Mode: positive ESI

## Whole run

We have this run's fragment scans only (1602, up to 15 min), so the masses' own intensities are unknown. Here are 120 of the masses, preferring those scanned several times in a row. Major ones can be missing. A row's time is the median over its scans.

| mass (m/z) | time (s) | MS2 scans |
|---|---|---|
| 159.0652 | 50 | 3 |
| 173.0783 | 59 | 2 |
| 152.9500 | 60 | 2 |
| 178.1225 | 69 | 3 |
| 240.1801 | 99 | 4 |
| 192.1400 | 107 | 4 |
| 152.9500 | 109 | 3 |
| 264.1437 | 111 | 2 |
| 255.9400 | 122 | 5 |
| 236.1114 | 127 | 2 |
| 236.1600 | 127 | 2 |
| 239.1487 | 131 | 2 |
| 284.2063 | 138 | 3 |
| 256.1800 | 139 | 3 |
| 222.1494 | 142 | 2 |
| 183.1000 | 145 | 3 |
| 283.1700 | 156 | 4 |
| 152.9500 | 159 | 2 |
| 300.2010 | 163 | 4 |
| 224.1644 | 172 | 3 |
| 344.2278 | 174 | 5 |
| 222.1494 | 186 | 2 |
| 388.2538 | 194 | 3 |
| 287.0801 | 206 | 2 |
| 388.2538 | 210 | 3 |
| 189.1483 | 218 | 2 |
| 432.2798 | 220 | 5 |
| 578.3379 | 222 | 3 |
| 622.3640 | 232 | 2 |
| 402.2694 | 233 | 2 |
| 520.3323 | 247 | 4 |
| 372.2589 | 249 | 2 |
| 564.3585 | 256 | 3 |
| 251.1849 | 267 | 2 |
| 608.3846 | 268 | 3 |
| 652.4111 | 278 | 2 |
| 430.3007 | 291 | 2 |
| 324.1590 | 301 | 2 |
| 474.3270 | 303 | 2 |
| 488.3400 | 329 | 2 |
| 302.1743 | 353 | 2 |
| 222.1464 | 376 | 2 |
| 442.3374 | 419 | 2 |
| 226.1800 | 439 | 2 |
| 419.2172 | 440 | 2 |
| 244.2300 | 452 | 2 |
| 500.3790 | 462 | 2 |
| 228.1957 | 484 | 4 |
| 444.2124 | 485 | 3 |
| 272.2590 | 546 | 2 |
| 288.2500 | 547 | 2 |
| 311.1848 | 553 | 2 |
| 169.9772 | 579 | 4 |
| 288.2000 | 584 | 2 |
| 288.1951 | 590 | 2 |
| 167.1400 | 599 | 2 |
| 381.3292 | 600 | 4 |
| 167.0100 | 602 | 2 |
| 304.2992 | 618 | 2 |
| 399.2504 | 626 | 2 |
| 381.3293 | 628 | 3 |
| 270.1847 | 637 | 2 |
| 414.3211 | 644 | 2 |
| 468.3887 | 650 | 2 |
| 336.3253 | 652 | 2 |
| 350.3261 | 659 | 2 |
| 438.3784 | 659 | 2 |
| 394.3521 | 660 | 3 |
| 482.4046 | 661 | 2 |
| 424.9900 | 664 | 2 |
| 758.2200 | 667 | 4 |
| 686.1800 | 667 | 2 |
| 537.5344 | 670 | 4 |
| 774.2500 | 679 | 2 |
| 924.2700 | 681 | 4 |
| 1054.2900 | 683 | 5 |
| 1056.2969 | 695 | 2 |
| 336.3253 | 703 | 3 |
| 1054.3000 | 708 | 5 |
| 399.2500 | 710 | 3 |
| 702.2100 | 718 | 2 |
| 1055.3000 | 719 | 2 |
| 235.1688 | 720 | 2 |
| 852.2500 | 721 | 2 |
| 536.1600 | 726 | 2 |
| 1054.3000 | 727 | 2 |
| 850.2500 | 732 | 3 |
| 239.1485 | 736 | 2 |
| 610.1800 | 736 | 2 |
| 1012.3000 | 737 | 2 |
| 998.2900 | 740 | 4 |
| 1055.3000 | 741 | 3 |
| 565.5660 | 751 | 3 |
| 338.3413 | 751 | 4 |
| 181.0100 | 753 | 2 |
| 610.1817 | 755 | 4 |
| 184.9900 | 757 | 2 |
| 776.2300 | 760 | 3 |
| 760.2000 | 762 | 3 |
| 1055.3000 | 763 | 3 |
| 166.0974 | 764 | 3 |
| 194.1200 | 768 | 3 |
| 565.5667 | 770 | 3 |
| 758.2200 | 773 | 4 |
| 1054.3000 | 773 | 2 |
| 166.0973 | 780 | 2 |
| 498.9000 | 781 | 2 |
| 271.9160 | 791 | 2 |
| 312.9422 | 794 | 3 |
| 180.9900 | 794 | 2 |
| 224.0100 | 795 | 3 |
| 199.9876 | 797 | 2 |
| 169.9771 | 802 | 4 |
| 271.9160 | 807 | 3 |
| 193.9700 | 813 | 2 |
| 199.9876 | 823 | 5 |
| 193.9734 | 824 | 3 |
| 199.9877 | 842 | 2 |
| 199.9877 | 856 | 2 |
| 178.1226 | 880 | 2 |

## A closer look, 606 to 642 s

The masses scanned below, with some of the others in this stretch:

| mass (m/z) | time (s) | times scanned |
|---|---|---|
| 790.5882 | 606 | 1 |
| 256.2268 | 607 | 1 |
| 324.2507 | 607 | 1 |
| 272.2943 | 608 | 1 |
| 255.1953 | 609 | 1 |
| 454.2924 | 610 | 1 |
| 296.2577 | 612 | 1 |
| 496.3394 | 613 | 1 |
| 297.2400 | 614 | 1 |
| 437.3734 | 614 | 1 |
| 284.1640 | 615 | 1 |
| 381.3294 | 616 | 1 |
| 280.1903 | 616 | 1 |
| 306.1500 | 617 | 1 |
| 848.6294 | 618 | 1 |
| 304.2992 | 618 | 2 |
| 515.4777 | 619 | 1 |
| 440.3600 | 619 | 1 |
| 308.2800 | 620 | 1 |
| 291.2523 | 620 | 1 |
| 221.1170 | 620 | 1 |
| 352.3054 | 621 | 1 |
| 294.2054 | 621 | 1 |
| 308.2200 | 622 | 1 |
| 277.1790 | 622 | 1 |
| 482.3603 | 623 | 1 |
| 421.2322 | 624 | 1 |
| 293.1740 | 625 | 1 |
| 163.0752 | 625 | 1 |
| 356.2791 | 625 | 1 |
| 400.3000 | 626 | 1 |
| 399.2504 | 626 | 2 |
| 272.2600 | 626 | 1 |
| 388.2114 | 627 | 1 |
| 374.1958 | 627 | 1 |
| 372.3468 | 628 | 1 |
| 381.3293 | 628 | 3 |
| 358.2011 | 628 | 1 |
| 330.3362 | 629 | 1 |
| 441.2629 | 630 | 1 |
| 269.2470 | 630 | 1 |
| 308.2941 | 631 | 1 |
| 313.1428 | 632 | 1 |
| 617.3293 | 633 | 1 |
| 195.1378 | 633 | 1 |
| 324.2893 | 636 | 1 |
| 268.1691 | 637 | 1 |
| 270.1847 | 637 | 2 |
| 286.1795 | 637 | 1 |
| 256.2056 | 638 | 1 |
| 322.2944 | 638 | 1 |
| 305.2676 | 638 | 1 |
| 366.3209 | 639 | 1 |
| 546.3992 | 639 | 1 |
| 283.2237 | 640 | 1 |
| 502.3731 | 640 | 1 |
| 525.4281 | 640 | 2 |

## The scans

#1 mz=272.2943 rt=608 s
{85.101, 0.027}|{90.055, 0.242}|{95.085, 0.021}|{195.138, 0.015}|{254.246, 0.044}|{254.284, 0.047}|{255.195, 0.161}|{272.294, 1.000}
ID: Mass differences fit H2O to 254.284. By mass alone: 85.101 C6H13+.

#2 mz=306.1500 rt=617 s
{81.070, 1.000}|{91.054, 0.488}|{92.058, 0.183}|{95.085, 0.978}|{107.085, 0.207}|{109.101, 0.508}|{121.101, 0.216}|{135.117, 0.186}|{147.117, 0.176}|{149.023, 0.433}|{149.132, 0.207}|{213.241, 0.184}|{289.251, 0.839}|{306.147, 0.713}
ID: By mass alone: 149.132 C11H17+, 147.117 C11H15+, 121.101 C9H13+, 109.101 C8H13+, 107.085 C8H11+, 95.085 C7H11+, 91.054 C7H7+, 81.070 C6H9+.

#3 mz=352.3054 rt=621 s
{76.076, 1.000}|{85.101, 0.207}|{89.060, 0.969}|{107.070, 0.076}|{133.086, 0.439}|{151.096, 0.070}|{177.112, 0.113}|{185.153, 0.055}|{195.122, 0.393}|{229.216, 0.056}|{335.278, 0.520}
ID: Composition C18H42NO5+; not identified further.
Peak assignments: 335.278: C18H39O5+; 195.122: C8H19O5+; 185.153: C11H21O2+; 151.096: C6H15O4+; 107.070: C4H11O3+; 85.101: C6H13+

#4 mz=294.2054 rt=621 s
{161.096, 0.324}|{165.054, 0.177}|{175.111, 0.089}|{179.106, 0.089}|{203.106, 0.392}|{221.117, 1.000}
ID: Composition C17H28NO3+; not identified further.
Peak assignments: 221.117: C13H17O3+; 179.106: C11H15O2+; 175.111: C12H15O+; 165.054: C9H9O3+; 161.096: C11H13O+

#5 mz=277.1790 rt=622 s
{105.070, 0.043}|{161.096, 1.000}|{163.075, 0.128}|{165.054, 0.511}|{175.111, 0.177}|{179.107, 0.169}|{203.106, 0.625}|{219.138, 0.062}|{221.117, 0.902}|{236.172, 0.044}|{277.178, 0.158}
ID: Composition C17H25O3+; not identified further.
Candidates for C17H24O3 [M+H]+, with the chance of each: CC(C)(C)C1=CC(=CC(=O)CO)C=C(C(C)(C)C)C1=O, p=10%; other, p=90%
Peak assignments: 277.178: C17H25O3+ (precursor); 221.117: C13H17O3+; 219.138: C14H19O2+; 203.106: C13H15O2+; 179.107: C11H15O2+; 175.111: C12H15O+; 165.054: C9H9O3+; 163.075: C10H11O2+; 161.096: C11H13O+; 105.070: C8H9+

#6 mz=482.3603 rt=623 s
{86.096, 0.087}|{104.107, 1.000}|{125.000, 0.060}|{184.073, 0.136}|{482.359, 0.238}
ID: Probably LPC O-16:0, C24H52NO6P, as [M+H]+.
Peak assignments: 482.359: C24H53NO6P+ (precursor); 184.073: C5H15NO4P+; 125.000: C2H6O4P+; 104.107: C5H14NO+; 86.096: C5H12N+

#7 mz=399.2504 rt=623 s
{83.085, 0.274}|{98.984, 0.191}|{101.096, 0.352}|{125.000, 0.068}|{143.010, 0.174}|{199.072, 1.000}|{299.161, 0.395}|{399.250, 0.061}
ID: Neutral formula C18H39O7P ([M+H]+); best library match Tri(butoxyethyl)phosphate, SMILES CCCCOCCOP(=O)(OCCOCCCC)OCCOCCCC.
Peak assignments: 399.250: C18H40O7P+ (precursor); 299.161: C12H28O6P+ (piece *OP(=O)(OCCOCCCC)OCCOCCCC); 199.072: C6H16O5P+; 143.010: C2H8O5P+; 125.000: C2H6O4P+; 101.096: C6H13O+ (piece *CCOCCCC); 98.984: H4O4P+; 83.085: C6H11+

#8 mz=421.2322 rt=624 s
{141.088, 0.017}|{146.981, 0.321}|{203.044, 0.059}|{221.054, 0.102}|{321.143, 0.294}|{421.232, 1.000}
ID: Elutes with scan 7, and together they fit one molecule, C18H39O7P, as [M+H]+ there and [M+Na]+ here. The ion is then C18H39NaO7P+.
Candidates for C18H39O7P [M+Na]+, with the chance of each: Tri(butoxyethyl)phosphate, CCCCOCCOP(=O)(OCCOCCCC)OCCOCCCC, p=17%; other, p=83%
Peak assignments: 421.232: C18H39NaO7P+ (precursor); 321.143: C12H27NaO6P+; 221.054: C6H15NaO5P+; 203.044: C6H13NaO4P+; 146.981: C2H5NaO4P+; 141.088: C6H14NaO2+

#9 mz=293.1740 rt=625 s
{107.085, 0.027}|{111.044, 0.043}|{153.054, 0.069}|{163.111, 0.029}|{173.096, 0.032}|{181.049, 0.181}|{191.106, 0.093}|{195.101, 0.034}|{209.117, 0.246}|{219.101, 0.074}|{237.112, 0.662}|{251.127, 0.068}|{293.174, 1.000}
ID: Ion C17H25O4+, likely [M+H]+ of C17H24O4; structure open.
Peak assignments: 293.174: C17H25O4+ (precursor); 251.127: C14H19O4+; 237.112: C13H17O4+; 219.101: C13H15O3+; 209.117: C12H17O3+; 195.101: C11H15O3+; 191.106: C12H15O2+; 181.049: C9H9O4+; 173.096: C12H13O+; 163.111: C11H15O+; 153.054: C8H9O3+; 111.044: C6H7O2+; 107.085: C8H11+

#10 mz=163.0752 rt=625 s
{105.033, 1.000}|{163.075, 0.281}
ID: Composition C10H11O2+; not identified further. A better scan would help confirm this.
Candidates for C10H10O2 [M+H]+, with the chance of each: Allyl benzoate, C=CCOC(=O)c1ccccc1, p=34%; Benzoylacetone, CC(=O)CC(=O)c1ccccc1, p=9%; cyclopropyl benzoate, O=C(OC1CC1)c1ccccc1, p=5%; other, p=52%
Peak assignments: 163.075: C10H11O2+ (precursor); 105.033: C7H5O+

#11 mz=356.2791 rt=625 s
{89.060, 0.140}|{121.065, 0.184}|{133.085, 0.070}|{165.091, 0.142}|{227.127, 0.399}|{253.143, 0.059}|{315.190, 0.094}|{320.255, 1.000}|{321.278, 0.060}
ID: Composition C20H38NO4+; not identified further.

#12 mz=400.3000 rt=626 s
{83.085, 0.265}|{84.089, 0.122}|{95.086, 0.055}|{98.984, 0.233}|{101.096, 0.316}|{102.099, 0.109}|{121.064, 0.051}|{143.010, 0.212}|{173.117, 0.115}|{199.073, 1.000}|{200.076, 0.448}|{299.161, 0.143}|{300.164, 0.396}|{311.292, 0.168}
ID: By mass alone: 121.064 C8H9O+, 101.096 C6H13O+, 95.086 C7H11+, 83.085 C6H11+.

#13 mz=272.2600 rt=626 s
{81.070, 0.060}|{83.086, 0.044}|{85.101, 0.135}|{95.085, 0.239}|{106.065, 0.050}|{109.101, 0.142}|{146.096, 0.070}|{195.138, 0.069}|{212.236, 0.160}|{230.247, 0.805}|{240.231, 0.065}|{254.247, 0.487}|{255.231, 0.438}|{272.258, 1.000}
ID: Likely Myristoyl Ethanolamide, CCCCCCCCCCCCCC(=O)NCCO or a close isomer (C16H33NO2, [M+H]+). Class: Organonitrogen compounds.
Candidates for C16H33NO2 [M+H]+, with the chance of each: Myristoyl Ethanolamide, CCCCCCCCCCCCCC(=O)NCCO, p=12%; other, p=88%
Peak assignments: 272.258: C16H34NO2+ (precursor); 255.231: C16H31O2+; 254.247: C16H32NO+; 240.231: C15H30NO+; 230.247: C14H32NO+; 212.236: C14H30N+; 109.101: C8H13+; 95.085: C7H11+; 85.101: C6H13+; 83.086: C6H11+; 81.070: C6H9+

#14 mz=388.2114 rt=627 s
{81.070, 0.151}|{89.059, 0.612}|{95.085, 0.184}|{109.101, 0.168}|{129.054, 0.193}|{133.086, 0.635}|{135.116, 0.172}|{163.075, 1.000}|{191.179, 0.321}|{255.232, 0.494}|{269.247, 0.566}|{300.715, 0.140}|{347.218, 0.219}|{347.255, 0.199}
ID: Ion formula probably C22H30NO5+.
Peak assignments: 191.179: C14H23+; 163.075: C10H11O2+; 135.116: C10H15+; 129.054: C6H9O3+; 109.101: C8H13+; 95.085: C7H11+; 81.070: C6H9+

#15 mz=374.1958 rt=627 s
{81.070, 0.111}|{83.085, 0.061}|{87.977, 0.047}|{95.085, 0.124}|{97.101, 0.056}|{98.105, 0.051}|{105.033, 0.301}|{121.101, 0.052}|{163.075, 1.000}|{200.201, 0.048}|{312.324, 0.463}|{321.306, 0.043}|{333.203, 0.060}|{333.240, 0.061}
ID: Ion formula probably C21H28NO5+.
Peak assignments: 163.075: C10H11O2+; 121.101: C9H13+; 105.033: C7H5O+; 97.101: C7H13+; 95.085: C7H11+; 83.085: C6H11+; 81.070: C6H9+

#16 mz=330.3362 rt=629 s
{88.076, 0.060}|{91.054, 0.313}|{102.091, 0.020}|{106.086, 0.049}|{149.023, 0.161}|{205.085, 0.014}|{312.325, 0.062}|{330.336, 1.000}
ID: Composition C20H44NO2+; not identified further.

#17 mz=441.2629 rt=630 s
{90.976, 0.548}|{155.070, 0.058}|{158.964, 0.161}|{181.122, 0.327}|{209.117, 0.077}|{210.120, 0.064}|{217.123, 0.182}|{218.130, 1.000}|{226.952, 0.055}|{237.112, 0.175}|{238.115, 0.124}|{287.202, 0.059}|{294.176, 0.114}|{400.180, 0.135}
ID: Ion formula probably C27H37O5+. A better scan would help confirm this.
Peak assignments: 237.112: C13H17O4+; 218.130: C14H18O2+•; 217.123: C14H17O2+; 209.117: C12H17O3+; 181.122: C11H17O2+; 155.070: C8H11O3+

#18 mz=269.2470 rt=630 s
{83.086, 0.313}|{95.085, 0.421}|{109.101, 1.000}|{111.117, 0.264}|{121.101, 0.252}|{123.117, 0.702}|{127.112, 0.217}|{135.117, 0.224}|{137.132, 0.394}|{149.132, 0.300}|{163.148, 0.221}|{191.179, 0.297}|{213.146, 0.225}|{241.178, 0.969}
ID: Ion C17H33O2+, likely [M+H]+ of C17H32O2; structure open.
Peak assignments: 191.179: C14H23+; 137.132: C10H17+; 135.117: C10H15+; 127.112: C8H15O+; 123.117: C9H15+; 121.101: C9H13+; 111.117: C8H15+; 109.101: C8H13+; 95.085: C7H11+; 83.086: C6H11+

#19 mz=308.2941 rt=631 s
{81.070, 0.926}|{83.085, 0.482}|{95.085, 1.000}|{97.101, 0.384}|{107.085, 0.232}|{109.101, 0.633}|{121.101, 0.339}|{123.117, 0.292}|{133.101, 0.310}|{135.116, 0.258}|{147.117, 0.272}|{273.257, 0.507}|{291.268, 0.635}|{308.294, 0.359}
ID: Ion C20H38NO+, likely [M+H]+ of C20H37NO; structure open.
Peak assignments: 308.294: C20H38NO+ (precursor); 291.268: C20H35O+; 273.257: C20H33+; 147.117: C11H15+; 135.116: C10H15+; 133.101: C10H13+; 123.117: C9H15+; 121.101: C9H13+; 109.101: C8H13+; 107.085: C8H11+; 97.101: C7H13+; 95.085: C7H11+; 83.085: C6H11+; 81.070: C6H9+

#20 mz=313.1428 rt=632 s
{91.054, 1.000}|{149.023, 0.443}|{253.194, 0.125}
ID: Likely Benzyl butyl phthalate, CCCCOC(=O)c1ccccc1C(=O)OCc1ccccc1 or a close isomer (C19H20O4, [M+H]+). Class: Benzene and substituted derivatives.
Peak assignments: 149.023: C8H5O3+; 91.054: C7H7+

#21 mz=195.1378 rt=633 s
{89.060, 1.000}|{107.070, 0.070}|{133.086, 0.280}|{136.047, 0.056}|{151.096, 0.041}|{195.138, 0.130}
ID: Ion C12H19O2+, likely [M+H]+ of C12H18O2; structure open.

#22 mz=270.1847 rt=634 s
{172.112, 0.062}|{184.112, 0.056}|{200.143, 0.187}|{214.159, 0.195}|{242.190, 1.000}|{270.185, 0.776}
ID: Ion C18H24NO+, likely [M+H]+ of C18H23NO; structure open.
Peak assignments: 270.185: C18H24NO+ (precursor); 242.190: C17H24N+; 214.159: C15H20N+; 200.143: C14H18N+; 184.112: C13H14N+; 172.112: C12H14N+

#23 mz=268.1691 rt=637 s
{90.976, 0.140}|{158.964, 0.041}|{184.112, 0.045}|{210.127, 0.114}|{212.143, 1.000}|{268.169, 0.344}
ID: Composition C18H22NO+; not identified further.
Peak assignments: 268.169: C18H22NO+ (precursor); 212.143: C15H18N+; 210.127: C15H16N+; 184.112: C13H14N+

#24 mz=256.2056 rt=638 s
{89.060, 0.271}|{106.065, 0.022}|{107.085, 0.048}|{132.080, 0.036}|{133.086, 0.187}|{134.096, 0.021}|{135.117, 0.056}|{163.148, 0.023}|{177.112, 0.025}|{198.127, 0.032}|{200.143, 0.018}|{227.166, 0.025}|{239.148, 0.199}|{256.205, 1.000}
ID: Ion formula probably C18H26N+. A better scan would help confirm this.

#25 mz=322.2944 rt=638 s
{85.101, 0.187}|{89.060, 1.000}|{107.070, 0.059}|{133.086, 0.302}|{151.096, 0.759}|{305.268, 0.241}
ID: Tentatively 2-[2-(2-undecoxyethoxy)ethoxy]ethanol, CCCCCCCCCCCOCCOCCOCCO or a related isomer (C17H36O4, [M+NH4]+). Class: Organooxygen compounds.
Peak assignments: 305.268: C17H37O4+; 151.096: C6H15O4+; 107.070: C4H11O3+; 85.101: C6H13+

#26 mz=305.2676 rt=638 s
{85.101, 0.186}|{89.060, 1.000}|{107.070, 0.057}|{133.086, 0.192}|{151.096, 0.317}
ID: Elutes with scan 25, and together they fit one molecule, C17H36O4, as [M+NH4]+ there and [M+H]+ here. Likely 2-[2-(2-undecoxyethoxy)ethoxy]ethanol, CCCCCCCCCCCOCCOCCOCCO or a close isomer (C17H36O4, [M+H]+). Class: Organooxygen compounds.
Peak assignments: 151.096: C6H15O4+; 107.070: C4H11O3+; 85.101: C6H13+

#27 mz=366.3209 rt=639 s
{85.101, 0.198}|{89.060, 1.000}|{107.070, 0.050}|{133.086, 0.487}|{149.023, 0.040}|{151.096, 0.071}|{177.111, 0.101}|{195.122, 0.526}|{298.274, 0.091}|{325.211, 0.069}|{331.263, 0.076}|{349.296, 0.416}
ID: Ion C19H44NO5+, likely [M+NH4]+ of C19H40O5; structure open. Class: Organooxygen compounds.
Candidates for C19H40O5 [M+NH4]+, with the chance of each: 2-[2-[2-(2-undecoxyethoxy)ethoxy]ethoxy]ethanol, CCCCCCCCCCCOCCOCCOCCOCCO, p=49%; other, p=51%
Peak assignments: 349.296: C19H41O5+; 298.274: C18H36NO2+; 195.122: C8H19O5+; 151.096: C6H15O4+; 107.070: C4H11O3+; 85.101: C6H13+

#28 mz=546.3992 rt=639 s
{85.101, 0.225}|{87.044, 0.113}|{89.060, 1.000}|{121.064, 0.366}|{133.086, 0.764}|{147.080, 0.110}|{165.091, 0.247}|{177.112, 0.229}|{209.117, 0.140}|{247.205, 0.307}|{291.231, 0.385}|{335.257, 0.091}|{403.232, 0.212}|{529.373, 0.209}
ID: Tentatively CCCCCCCCCc1ccc(OCCOCCOCCOCCOCCOCCOCCO)cc1 or a related isomer (C29H52O8, [M+NH4]+). Class: Benzene and substituted derivatives.
Candidates for C29H52O8 [M+NH4]+, with the chance of each: CCCCCCCCCc1ccc(OCCOCCOCCOCCOCCOCCOCCO)cc1, p=22%; CCCCCCC(C)(C)c1ccc(OCCOCCOCCOCCOCCOCCOCCO)cc1, p=18%; other, p=60%
Peak assignments: 529.373: C29H53O8+; 403.232: C20H35O8+; 291.231: C19H31O2+; 247.205: C17H27O+; 209.117: C12H17O3+; 165.091: C10H13O2+; 147.080: C10H11O+; 121.064: C8H9O+; 87.044: C4H7O2+; 85.101: C6H13+

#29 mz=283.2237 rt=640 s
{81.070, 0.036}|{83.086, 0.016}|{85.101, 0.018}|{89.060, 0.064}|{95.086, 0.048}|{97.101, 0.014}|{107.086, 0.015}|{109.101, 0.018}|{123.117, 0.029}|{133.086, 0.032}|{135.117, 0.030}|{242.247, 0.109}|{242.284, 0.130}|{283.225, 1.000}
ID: Ion C15H32NaO3+, likely [M+Na]+ of C15H32O3; structure open. Another ion of the same compound would help confirm this.
Peak assignments: 283.225: C15H32NaO3+ (precursor); 135.117: C10H15+; 123.117: C9H15+; 109.101: C8H13+; 107.086: C8H11+; 97.101: C7H13+; 95.086: C7H11+; 85.101: C6H13+; 83.086: C6H11+; 81.070: C6H9+

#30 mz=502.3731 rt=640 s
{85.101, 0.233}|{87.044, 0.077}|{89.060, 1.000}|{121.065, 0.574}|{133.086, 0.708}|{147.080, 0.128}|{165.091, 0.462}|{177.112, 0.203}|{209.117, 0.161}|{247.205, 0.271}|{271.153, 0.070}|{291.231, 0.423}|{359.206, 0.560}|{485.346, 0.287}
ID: Ion C27H52NO7+, likely [M+NH4]+ of C27H48O7; structure open. Class: Benzene and substituted derivatives.
Candidates for C27H48O7 [M+NH4]+, with the chance of each: CCCCCCC(C)(C)c1ccc(OCCOCCOCCOCCOCCOCCO)cc1, p=21%; CCCCCCCCCc1ccc(OCCOCCOCCOCCOCCOCCO)cc1, p=14%; other, p=65%
Peak assignments: 485.346: C27H49O7+; 359.206: C18H31O7+; 271.153: C14H23O5+; 247.205: C17H27O+; 209.117: C12H17O3+; 165.091: C10H13O2+; 147.080: C10H11O+; 121.065: C8H9O+; 87.044: C4H7O2+; 85.101: C6H13+

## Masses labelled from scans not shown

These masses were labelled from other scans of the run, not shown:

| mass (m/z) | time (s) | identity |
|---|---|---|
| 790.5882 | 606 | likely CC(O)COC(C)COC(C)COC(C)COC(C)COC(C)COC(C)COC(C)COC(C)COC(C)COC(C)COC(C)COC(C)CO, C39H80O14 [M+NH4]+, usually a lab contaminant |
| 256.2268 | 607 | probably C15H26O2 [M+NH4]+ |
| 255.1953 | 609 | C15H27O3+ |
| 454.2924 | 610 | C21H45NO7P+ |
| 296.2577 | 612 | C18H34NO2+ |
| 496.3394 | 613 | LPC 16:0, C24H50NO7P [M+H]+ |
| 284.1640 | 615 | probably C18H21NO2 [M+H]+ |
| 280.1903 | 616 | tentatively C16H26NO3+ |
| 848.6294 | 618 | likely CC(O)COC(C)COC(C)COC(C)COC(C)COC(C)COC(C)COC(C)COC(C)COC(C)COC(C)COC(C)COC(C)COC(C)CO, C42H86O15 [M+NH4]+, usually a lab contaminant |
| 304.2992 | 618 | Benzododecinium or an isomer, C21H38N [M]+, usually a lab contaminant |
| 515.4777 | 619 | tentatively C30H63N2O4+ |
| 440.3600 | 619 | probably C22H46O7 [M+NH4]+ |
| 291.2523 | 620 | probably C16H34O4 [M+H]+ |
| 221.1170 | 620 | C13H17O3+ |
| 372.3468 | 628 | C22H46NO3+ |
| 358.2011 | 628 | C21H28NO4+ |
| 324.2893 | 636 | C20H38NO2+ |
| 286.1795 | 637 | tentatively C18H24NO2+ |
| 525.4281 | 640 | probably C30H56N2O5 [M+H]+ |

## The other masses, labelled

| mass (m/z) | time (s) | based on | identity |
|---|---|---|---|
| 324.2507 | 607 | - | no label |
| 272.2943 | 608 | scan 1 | no label |
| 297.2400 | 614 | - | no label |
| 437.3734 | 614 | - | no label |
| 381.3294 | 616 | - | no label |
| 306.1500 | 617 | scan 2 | no label |
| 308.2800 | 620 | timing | probably [M+NH4]+ of the molecule that gives 291.2523 (C16H34O4) |
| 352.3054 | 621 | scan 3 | C18H42NO5+ |
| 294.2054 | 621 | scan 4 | C17H28NO3+ |
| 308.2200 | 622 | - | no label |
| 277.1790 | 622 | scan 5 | C17H25O3+ |
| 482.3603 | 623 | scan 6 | likely LPC O-16:0, C24H52NO6P [M+H]+ |
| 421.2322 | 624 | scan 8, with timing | probably [M+Na]+ of the molecule that gives 399.2504 (putatively Tri(butoxyethyl)phosphate), usually a lab contaminant |
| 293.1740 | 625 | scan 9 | probably C17H24O4 [M+H]+ |
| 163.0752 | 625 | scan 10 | probably C10H11O2+ |
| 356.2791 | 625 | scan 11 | probably C20H38NO4+ |
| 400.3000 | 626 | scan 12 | no label |
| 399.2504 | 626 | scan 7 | putatively Tri(butoxyethyl)phosphate, C18H39O7P [M+H]+, usually a lab contaminant |
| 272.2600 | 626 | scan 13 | likely Myristoyl Ethanolamide or an isomer, C16H33NO2 [M+H]+ |
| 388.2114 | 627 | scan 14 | tentatively C22H30NO5+ |
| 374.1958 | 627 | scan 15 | tentatively C21H28NO5+ |
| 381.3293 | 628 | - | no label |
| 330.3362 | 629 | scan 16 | probably C20H44NO2+ |
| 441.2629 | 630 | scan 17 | tentatively C27H37O5+ |
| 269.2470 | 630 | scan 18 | probably C17H32O2 [M+H]+ |
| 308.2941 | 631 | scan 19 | probably C20H37NO [M+H]+ |
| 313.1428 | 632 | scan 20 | likely Benzyl butyl phthalate or an isomer, C19H20O4 [M+H]+, usually a lab contaminant |
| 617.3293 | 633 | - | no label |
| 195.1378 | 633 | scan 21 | probably C12H18O2 [M+H]+ |
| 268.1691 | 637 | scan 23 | C18H22NO+ |
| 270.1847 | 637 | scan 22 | probably C18H23NO [M+H]+ |
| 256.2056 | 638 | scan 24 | tentatively C18H26N+ |
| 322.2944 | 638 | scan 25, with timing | probably [M+NH4]+ of the molecule that gives 305.2676 (likely 2-[2-(2-undecoxyethoxy)ethoxy]ethanol or an isomer), usually a lab contaminant |
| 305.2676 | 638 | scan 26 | likely 2-[2-(2-undecoxyethoxy)ethoxy]ethanol or an isomer, C17H36O4 [M+H]+, usually a lab contaminant |
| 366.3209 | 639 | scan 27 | probably C19H40O5 [M+NH4]+ |
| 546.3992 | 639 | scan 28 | tentatively CCCCCCCCCc1ccc(OCCOCCOCCOCCOCCOCCOCCO)cc1 or an isomer, C29H52O8 [M+NH4]+, usually a lab contaminant |
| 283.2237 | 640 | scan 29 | probably C15H32O3 [M+Na]+ |
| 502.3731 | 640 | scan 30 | probably C27H48O7 [M+NH4]+, in a PEG-type series, so probably a contaminant |

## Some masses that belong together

- At 620 s, 2 masses probably come from one molecule, C16H34O4: 291.2523 [M+H]+ and 308.2800 [M+NH4]+.
- At 626 s, 2 masses probably come from one molecule, putatively Tri(butoxyethyl)phosphate (C18H39O7P), usually a lab contaminant: 399.2504 [M+H]+ and 421.2322 [M+Na]+.
- At 638 s, 2 masses probably come from one molecule, likely 2-[2-(2-undecoxyethoxy)ethoxy]ethanol or an isomer (C17H36O4), usually a lab contaminant: 305.2676 [M+H]+ and 322.2944 [M+NH4]+.